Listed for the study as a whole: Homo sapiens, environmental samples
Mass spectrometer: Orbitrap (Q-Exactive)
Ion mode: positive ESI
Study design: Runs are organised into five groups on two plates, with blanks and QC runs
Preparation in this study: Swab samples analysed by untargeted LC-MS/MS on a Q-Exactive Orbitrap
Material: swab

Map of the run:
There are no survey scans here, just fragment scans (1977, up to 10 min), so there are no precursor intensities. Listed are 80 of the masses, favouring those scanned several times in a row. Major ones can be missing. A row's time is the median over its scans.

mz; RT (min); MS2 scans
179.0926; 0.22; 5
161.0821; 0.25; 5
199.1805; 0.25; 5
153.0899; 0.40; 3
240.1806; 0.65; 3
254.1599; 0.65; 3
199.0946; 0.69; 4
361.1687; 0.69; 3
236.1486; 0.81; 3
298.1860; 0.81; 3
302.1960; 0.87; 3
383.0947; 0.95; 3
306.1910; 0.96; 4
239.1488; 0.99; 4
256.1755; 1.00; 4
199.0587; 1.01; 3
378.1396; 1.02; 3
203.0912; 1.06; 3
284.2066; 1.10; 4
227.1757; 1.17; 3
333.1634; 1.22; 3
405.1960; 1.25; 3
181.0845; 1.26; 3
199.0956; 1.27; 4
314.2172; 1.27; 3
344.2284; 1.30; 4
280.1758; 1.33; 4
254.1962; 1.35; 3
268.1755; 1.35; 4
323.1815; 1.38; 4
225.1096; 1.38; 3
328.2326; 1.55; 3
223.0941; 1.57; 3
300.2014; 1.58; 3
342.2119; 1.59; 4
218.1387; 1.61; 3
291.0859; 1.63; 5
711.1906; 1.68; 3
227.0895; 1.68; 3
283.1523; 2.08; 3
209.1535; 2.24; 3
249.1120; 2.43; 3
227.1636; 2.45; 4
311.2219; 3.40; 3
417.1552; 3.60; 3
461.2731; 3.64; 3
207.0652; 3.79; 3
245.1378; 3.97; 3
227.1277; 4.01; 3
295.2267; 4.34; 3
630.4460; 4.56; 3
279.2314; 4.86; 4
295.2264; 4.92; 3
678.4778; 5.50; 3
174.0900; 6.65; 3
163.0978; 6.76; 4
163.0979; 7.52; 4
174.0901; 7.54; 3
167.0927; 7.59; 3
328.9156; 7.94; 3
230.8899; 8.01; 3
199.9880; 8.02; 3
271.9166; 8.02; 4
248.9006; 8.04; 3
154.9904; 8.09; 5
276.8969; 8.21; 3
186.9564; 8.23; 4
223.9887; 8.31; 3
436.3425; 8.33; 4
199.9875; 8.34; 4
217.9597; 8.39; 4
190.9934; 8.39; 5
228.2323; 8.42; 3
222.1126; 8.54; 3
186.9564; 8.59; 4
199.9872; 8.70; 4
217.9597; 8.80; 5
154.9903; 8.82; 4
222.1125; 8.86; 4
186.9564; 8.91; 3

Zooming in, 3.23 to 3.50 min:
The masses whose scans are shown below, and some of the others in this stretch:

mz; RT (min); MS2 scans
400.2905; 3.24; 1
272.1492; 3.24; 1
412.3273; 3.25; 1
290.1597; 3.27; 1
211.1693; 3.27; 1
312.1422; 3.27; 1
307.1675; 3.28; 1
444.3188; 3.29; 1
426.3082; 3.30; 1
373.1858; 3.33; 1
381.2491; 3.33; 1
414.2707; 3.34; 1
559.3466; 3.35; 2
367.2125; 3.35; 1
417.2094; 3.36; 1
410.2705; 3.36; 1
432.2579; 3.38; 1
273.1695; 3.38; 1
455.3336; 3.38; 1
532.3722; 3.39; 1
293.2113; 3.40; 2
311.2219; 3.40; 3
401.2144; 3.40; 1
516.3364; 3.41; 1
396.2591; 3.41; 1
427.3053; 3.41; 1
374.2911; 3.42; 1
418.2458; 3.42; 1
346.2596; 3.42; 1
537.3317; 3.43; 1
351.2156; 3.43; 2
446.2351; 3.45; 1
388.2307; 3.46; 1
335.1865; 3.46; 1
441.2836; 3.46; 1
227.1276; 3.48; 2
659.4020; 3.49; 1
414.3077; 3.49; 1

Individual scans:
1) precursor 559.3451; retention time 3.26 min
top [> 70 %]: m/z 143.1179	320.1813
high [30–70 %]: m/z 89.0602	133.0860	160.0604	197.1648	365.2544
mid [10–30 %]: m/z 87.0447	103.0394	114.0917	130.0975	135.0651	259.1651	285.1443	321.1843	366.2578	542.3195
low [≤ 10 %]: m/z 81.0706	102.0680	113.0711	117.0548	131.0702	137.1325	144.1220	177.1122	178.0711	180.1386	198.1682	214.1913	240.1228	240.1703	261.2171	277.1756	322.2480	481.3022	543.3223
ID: Mass differences fit NH3 to 542.3195. Tentative formulas, best first: C25H47N6O8+, score 0.60. The first would be C25H46N6O8 as [M+H]+. If C25H47N6O8+: fragment formulas: 542.3195 C25H44N5O8+, 481.3022 C24H41N4O6+, 320.1813 C13H26N3O6+, 285.1443 C13H21N2O5+, 277.1756 C12H25N2O5+, 261.2171 C13H29N2O3+, 259.1651 C12H23N2O4+, 240.1703 C12H22N3O2+, 240.1228 C12H18NO4+, 214.1913 C11H24N3O+, 197.1648 C11H21N2O+, 180.1386 C11H18NO+, 178.0711 C6H12NO5+, 160.0604 C6H10NO4+, 143.1179 C7H15N2O+, 137.1325 C10H17+, 135.0651 C5H11O4+, 131.0702 C6H11O3+, 130.0975 C5H12N3O+, 117.0548 C5H9O3+, 114.0917 C6H12NO+, 113.0711 C5H9N2O+, 103.0394 C4H7O3+, 89.0602 C4H9O2+, 87.0447 C4H7O2+, 81.0706 C6H9+.

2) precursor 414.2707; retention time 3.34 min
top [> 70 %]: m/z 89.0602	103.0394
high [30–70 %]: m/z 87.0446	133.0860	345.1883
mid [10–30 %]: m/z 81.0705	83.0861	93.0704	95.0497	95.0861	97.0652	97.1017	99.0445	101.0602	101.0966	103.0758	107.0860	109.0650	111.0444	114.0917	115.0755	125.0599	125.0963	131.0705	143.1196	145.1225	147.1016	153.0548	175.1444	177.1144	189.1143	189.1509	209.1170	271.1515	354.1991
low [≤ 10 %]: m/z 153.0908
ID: C18H40NO9+; most likely C18H36O9 as [M+NH4]+. No structure assigned.
Peak formulas, by exact mass: m/z 209.1170 C12H17O3+; m/z 189.1509 C13H19N+•; m/z 189.1143 C12H15NO+•; m/z 153.0908 C9H13O2+; m/z 153.0548 C8H9O3+; m/z 147.1016 C7H15O3+; m/z 145.1225 C8H17O2+; m/z 131.0705 C6H11O3+; m/z 125.0963 C8H13O+; m/z 125.0599 C7H9O2+; m/z 115.0755 C6H11O2+; m/z 111.0444 C6H7O2+; m/z 109.0650 C7H9O+; m/z 107.0860 C8H11+; m/z 103.0758 C5H11O2+; m/z 103.0394 C4H7O3+; m/z 101.0966 C6H13O+; m/z 101.0602 C5H9O2+; m/z 99.0445 C5H7O2+; m/z 97.1017 C7H13+; m/z 97.0652 C6H9O+; m/z 95.0861 C7H11+; m/z 95.0497 C6H7O+; m/z 93.0704 C7H9+; m/z 89.0602 C4H9O2+; m/z 87.0446 C4H7O2+; m/z 83.0861 C6H11+; m/z 81.0705 C6H9+
Structure candidates for C18H36O9 [M+NH4]+, most likely first: CCCCOCCOCCOCCOCCOCCOCCOCC(=O)O, p=47%; not listed, p=53%

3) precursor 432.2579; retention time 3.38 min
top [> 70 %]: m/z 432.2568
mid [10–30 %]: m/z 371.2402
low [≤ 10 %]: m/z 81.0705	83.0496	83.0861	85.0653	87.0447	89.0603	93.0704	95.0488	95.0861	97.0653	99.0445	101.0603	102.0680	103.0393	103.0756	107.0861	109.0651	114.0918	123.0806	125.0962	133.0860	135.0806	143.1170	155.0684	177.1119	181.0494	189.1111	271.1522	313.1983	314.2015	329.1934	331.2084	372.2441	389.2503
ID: Low-mass fragments fit 125.0962 C8H13O+, 97.0653 C6H9O+, 89.0603 C4H9O2+, 87.0447 C4H7O2+, 83.0861 C6H11+, 81.0705 C6H9+.

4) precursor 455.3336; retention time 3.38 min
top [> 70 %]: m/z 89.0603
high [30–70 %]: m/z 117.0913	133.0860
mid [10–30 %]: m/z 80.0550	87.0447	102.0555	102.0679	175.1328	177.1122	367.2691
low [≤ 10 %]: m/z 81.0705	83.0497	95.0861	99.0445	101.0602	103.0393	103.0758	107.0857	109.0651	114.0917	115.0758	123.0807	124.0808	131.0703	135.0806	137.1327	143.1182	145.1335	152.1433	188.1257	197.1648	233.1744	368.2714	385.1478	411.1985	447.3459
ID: Low-mass fragments fit 152.1433 C10H18N+, 143.1182 C7H15N2O+, 137.1327 C10H17+, 123.0807 C8H11O+, 117.0913 C6H13O2+, 115.0758 C6H11O2+, 114.0917 C6H12NO+, 109.0651 C7H9O+, 103.0758 C5H11O2+, 103.0393 C4H7O3+, 102.0555 C4H8NO2+, 101.0602 C5H9O2+, 99.0445 C5H7O2+, 95.0861 C7H11+, 89.0603 C4H9O2+, 87.0447 C4H7O2+, 81.0705 C6H9+.

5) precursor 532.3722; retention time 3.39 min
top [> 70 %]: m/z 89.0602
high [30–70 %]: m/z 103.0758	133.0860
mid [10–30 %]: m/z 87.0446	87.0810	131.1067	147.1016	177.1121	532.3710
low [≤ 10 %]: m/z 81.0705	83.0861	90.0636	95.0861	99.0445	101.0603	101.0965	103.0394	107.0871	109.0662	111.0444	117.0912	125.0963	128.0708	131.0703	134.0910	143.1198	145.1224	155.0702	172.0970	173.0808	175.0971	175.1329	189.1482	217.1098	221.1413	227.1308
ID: Ion formula probably C28H51N3NaO5+. The call may need more than this one scan.
Peak formulas, by exact mass: m/z 532.3710 C28H51N3NaO5+ precursor; m/z 175.1329 C9H19O3+; m/z 155.0702 C8H11O3+; m/z 147.1016 C7H15O3+; m/z 145.1224 C8H17O2+; m/z 131.1067 C7H15O2+; m/z 131.0703 C6H11O3+; m/z 117.0912 C6H13O2+; m/z 103.0758 C5H11O2+; m/z 103.0394 C4H7O3+; m/z 101.0965 C6H13O+; m/z 87.0810 C5H11O+; m/z 87.0446 C4H7O2+; m/z 81.0705 C6H9+

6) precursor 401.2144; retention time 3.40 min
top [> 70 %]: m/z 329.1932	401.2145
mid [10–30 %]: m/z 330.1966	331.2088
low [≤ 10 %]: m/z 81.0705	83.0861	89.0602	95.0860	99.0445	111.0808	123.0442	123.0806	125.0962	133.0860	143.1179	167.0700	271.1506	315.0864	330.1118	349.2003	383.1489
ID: Ion formula probably C18H34NaO8+.
Peak formulas, by exact mass: m/z 401.2145 C18H34NaO8+ precursor; m/z 331.2088 C15H32NaO6+ (loss of C3H2O2); m/z 329.1932 C15H30NaO6+ (loss of C3H4O2)

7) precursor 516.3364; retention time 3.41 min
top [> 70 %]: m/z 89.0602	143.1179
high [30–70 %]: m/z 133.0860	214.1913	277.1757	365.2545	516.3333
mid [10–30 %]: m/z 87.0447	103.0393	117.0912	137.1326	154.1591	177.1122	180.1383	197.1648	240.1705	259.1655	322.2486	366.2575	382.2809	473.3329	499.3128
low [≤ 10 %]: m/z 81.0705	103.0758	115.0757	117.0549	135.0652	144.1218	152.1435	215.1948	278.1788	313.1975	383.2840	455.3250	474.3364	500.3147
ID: Mass differences fit HNCO to 473.3329. Low-mass fragments fit 154.1591 C10H20N+, 152.1435 C10H18N+, 137.1326 C10H17+, 117.0912 C6H13O2+, 117.0549 C5H9O3+, 115.0757 C6H11O2+, 103.0758 C5H11O2+, 103.0393 C4H7O3+, 89.0602 C4H9O2+, 87.0447 C4H7O2+, 81.0705 C6H9+.

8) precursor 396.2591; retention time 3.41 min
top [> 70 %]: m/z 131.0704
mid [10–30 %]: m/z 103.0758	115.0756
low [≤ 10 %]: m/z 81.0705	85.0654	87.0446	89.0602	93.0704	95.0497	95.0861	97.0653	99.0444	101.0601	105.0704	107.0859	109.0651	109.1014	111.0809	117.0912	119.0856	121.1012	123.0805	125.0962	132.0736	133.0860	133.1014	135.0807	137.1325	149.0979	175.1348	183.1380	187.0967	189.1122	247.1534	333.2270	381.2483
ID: Ion formula C18H38NO8+; adduct and structure open. This ion alone may not settle the call.
Peak formulas, by exact mass: m/z 189.1122 C9H17O4+; m/z 131.0704 C6H11O3+; m/z 117.0912 C6H13O2+; m/z 115.0756 C6H11O2+; m/z 103.0758 C5H11O2+; m/z 101.0601 C5H9O2+; m/z 89.0602 C4H9O2+

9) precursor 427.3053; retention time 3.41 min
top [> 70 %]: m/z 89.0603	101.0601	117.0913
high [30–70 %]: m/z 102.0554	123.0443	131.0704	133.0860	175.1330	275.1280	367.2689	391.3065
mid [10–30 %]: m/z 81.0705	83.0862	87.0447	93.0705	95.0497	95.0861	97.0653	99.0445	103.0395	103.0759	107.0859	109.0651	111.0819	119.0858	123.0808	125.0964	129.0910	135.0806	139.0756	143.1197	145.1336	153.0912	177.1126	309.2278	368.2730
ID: Low-mass fragments fit 135.0806 C9H11O+, 131.0704 C6H11O3+, 125.0964 C8H13O+, 123.0808 C8H11O+, 123.0443 C7H7O2+, 119.0858 C9H11+, 117.0913 C6H13O2+, 109.0651 C7H9O+, 107.0859 C8H11+, 103.0759 C5H11O2+, 103.0395 C4H7O3+, 102.0554 C4H8NO2+, 101.0601 C5H9O2+, 99.0445 C5H7O2+, 97.0653 C6H9O+, 95.0861 C7H11+, 95.0497 C6H7O+, 93.0705 C7H9+, 89.0603 C4H9O2+, 87.0447 C4H7O2+, 83.0862 C6H11+, 81.0705 C6H9+.

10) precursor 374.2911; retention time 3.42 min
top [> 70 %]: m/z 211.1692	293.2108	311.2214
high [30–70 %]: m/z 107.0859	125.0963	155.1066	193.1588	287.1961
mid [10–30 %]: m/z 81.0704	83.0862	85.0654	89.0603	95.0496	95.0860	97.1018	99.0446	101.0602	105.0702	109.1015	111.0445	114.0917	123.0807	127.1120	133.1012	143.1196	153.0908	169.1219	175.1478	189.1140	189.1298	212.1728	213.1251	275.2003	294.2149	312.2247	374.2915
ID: Ion formula probably C20H40NO5+. A better scan would help confirm this.
Peak formulas, by exact mass: m/z 374.2915 C20H40NO5+ precursor; m/z 311.2214 C18H31O4+; m/z 293.2108 C18H29O3+; m/z 275.2003 C18H27O2+; m/z 211.1692 C13H23O2+; m/z 193.1588 C13H21O+; m/z 175.1478 C13H19+; m/z 169.1219 C10H17O2+; m/z 155.1066 C9H15O2+; m/z 153.0908 C9H13O2+; m/z 127.1120 C8H15O+; m/z 125.0963 C8H13O+; m/z 123.0807 C8H11O+; m/z 111.0445 C6H7O2+; m/z 109.1015 C8H13+; m/z 107.0859 C8H11+; m/z 105.0702 C8H9+; m/z 101.0602 C5H9O2+; m/z 99.0446 C5H7O2+; m/z 97.1018 C7H13+; m/z 95.0860 C7H11+; m/z 95.0496 C6H7O+; m/z 85.0654 C5H9O+; m/z 83.0862 C6H11+; m/z 81.0704 C6H9+

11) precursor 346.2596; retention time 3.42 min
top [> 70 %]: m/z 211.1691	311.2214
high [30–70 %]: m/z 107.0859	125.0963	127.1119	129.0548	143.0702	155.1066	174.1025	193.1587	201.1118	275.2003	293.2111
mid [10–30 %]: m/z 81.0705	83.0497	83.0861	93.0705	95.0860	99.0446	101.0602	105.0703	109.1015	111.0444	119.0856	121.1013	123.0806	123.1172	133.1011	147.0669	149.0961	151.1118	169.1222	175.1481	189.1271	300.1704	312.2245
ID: C18H36NO5+; most likely C18H32O5 as [M+NH4]+. No structure assigned.
Peak formulas, by exact mass: m/z 311.2214 C18H31O4+ (loss of H2O + NH3); m/z 293.2111 C18H29O3+ (loss of 2 H2O + NH3); m/z 275.2003 C18H27O2+; m/z 211.1691 C13H23O2+; m/z 201.1118 C10H17O4+; m/z 189.1271 C13H17O+; m/z 175.1481 C13H19+; m/z 169.1222 C10H17O2+; m/z 155.1066 C9H15O2+; m/z 151.1118 C10H15O+; m/z 149.0961 C10H13O+; m/z 143.0702 C7H11O3+; m/z 129.0548 C6H9O3+; m/z 127.1119 C8H15O+; m/z 125.0963 C8H13O+; m/z 123.1172 C9H15+; m/z 123.0806 C8H11O+; m/z 121.1013 C9H13+; m/z 119.0856 C9H11+; m/z 111.0444 C6H7O2+; m/z 109.1015 C8H13+; m/z 107.0859 C8H11+; m/z 105.0703 C8H9+; m/z 101.0602 C5H9O2+; m/z 99.0446 C5H7O2+; m/z 95.0860 C7H11+; m/z 93.0705 C7H9+; m/z 83.0861 C6H11+; m/z 83.0497 C5H7O+; m/z 81.0705 C6H9+

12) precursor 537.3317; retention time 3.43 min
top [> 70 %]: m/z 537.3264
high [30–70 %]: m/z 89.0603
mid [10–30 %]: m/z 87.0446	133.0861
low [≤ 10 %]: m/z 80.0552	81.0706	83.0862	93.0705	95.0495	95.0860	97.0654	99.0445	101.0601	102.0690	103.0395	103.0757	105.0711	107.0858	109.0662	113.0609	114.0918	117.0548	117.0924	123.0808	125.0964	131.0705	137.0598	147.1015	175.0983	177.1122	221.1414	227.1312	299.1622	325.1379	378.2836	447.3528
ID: Low-mass fragments fit 131.0705 C6H11O3+, 125.0964 C8H13O+, 117.0548 C5H9O3+, 114.0918 C6H12NO+, 107.0858 C8H11+, 103.0757 C5H11O2+, 103.0395 C4H7O3+, 101.0601 C5H9O2+, 99.0445 C5H7O2+, 97.0654 C6H9O+, 95.0860 C7H11+, 95.0495 C6H7O+, 93.0705 C7H9+, 89.0603 C4H9O2+, 87.0446 C4H7O2+, 83.0862 C6H11+, 81.0706 C6H9+.

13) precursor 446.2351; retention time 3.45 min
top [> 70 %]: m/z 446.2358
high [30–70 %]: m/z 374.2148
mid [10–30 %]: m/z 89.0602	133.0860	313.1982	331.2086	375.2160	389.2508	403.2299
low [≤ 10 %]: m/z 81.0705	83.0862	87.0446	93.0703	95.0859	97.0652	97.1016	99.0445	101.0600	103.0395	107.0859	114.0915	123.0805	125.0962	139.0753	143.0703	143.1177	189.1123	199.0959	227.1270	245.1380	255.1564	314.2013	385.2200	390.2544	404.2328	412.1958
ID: Mass differences fit HNCO to 403.2299. Low-mass fragments fit 125.0962 C8H13O+, 123.0805 C8H11O+, 114.0915 C6H12NO+, 107.0859 C8H11+, 103.0395 C4H7O3+, 101.0600 C5H9O2+, 99.0445 C5H7O2+, 97.1016 C7H13+, 97.0652 C6H9O+, 95.0859 C7H11+, 93.0703 C7H9+, 89.0602 C4H9O2+, 87.0446 C4H7O2+, 83.0862 C6H11+, 81.0705 C6H9+.

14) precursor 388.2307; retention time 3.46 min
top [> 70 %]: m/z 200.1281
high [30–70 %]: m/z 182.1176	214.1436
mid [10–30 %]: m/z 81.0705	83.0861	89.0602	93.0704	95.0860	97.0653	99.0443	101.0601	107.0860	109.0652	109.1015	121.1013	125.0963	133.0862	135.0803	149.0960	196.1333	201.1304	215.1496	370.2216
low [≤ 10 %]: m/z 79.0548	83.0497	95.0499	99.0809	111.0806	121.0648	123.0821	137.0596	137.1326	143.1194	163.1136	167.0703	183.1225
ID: Mass differences fit H2O to 370.2216. Low-mass fragments fit 137.1326 C10H17+, 125.0963 C8H13O+, 121.1013 C9H13+, 121.0648 C8H9O+, 111.0806 C7H11O+, 109.1015 C8H13+, 109.0652 C7H9O+, 107.0860 C8H11+, 101.0601 C5H9O2+, 99.0809 C6H11O+, 99.0443 C5H7O2+, 97.0653 C6H9O+, 95.0860 C7H11+, 95.0499 C6H7O+, 93.0704 C7H9+, 89.0602 C4H9O2+, 83.0861 C6H11+, 83.0497 C5H7O+, 81.0705 C6H9+, 79.0548 C6H7+. Tentative formulas, best first: C17H35NNaO7+, score 0.33.

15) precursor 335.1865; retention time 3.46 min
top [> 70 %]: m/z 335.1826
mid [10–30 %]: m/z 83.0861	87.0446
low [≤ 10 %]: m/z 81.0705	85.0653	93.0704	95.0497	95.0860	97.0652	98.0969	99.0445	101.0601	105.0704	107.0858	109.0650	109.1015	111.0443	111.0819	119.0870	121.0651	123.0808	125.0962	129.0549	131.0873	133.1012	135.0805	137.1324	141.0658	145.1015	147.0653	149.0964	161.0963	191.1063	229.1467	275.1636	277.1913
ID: Low-mass fragments fit 149.0964 C10H13O+, 145.1015 C11H13+, 137.1324 C10H17+, 135.0805 C9H11O+, 129.0549 C6H9O3+, 125.0962 C8H13O+, 123.0808 C8H11O+, 121.0651 C8H9O+, 111.0443 C6H7O2+, 109.1015 C8H13+, 109.0650 C7H9O+, 107.0858 C8H11+, 105.0704 C8H9+, 101.0601 C5H9O2+, 99.0445 C5H7O2+, 98.0969 C6H12N+, 97.0652 C6H9O+, 95.0860 C7H11+, 95.0497 C6H7O+, 93.0704 C7H9+, 87.0446 C4H7O2+, 85.0653 C5H9O+, 83.0861 C6H11+, 81.0705 C6H9+.

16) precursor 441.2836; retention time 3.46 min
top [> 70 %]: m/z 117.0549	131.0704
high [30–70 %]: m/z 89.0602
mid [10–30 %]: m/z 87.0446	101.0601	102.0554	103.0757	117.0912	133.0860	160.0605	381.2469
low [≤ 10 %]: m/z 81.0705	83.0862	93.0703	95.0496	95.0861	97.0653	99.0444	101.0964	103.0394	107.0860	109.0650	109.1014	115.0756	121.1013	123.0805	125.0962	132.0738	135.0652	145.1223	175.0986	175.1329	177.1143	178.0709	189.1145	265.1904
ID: Low-mass fragments fit 131.0704 C6H11O3+, 125.0962 C8H13O+, 123.0805 C8H11O+, 121.1013 C9H13+, 117.0912 C6H13O2+, 117.0549 C5H9O3+, 109.1014 C8H13+, 109.0650 C7H9O+, 107.0860 C8H11+, 103.0757 C5H11O2+, 103.0394 C4H7O3+, 102.0554 C4H8NO2+, 101.0601 C5H9O2+, 99.0444 C5H7O2+, 95.0861 C7H11+, 95.0496 C6H7O+, 89.0602 C4H9O2+, 87.0446 C4H7O2+, 83.0862 C6H11+, 81.0705 C6H9+.

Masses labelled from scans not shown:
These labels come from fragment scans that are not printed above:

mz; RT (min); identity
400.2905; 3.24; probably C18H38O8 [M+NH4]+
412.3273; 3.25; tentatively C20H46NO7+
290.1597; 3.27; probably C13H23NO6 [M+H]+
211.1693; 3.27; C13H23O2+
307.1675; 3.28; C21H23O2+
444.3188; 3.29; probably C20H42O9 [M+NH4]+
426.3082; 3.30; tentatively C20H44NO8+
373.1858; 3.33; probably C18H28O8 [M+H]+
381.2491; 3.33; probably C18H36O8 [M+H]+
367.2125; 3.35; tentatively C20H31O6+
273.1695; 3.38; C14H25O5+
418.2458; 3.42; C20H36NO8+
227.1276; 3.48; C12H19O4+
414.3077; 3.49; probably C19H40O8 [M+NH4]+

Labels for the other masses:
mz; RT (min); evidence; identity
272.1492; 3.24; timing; probably [M+H-H2O]+ of the molecule that gives 290.1597 (C13H23NO6)
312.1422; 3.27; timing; probably [M+Na]+ of the molecule that gives 290.1597 (C13H23NO6)
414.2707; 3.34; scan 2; probably C18H36O9 [M+NH4]+
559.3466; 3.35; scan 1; not assigned
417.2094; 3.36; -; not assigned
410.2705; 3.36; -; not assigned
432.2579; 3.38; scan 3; not assigned
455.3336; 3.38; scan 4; not assigned
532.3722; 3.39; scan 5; tentatively C28H51N3NaO5+
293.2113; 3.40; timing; probably [M+H-2H2O]+ of the molecule that gives 346.2596 (C18H32O5)
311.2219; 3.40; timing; probably [M+H-H2O]+ of the molecule that gives 346.2596 (C18H32O5)
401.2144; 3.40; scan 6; tentatively C18H34NaO8+
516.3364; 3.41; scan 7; not assigned
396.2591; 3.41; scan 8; probably C18H38NO8+
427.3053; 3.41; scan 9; not assigned
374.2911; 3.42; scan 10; tentatively C20H40NO5+
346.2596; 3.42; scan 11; probably C18H32O5 [M+NH4]+
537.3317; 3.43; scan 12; not assigned
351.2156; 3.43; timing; probably [M+Na]+ of the molecule that gives 346.2596 (C18H32O5)
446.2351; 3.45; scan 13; not assigned
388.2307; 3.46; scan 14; not assigned
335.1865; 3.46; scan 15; not assigned
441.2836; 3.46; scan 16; not assigned
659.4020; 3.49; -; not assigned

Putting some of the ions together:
- At 3.27 min, 3 masses probably come from one molecule, C13H23NO6: 290.1597 [M+H]+, 312.1422 [M+Na]+ and 272.1492 [M+H-H2O]+.
- At 3.42 min, 4 masses probably come from one molecule, C18H32O5: 346.2596 [M+NH4]+, 351.2156 [M+Na]+, 311.2219 [M+H-H2O]+ and 293.2113 [M+H-2H2O]+.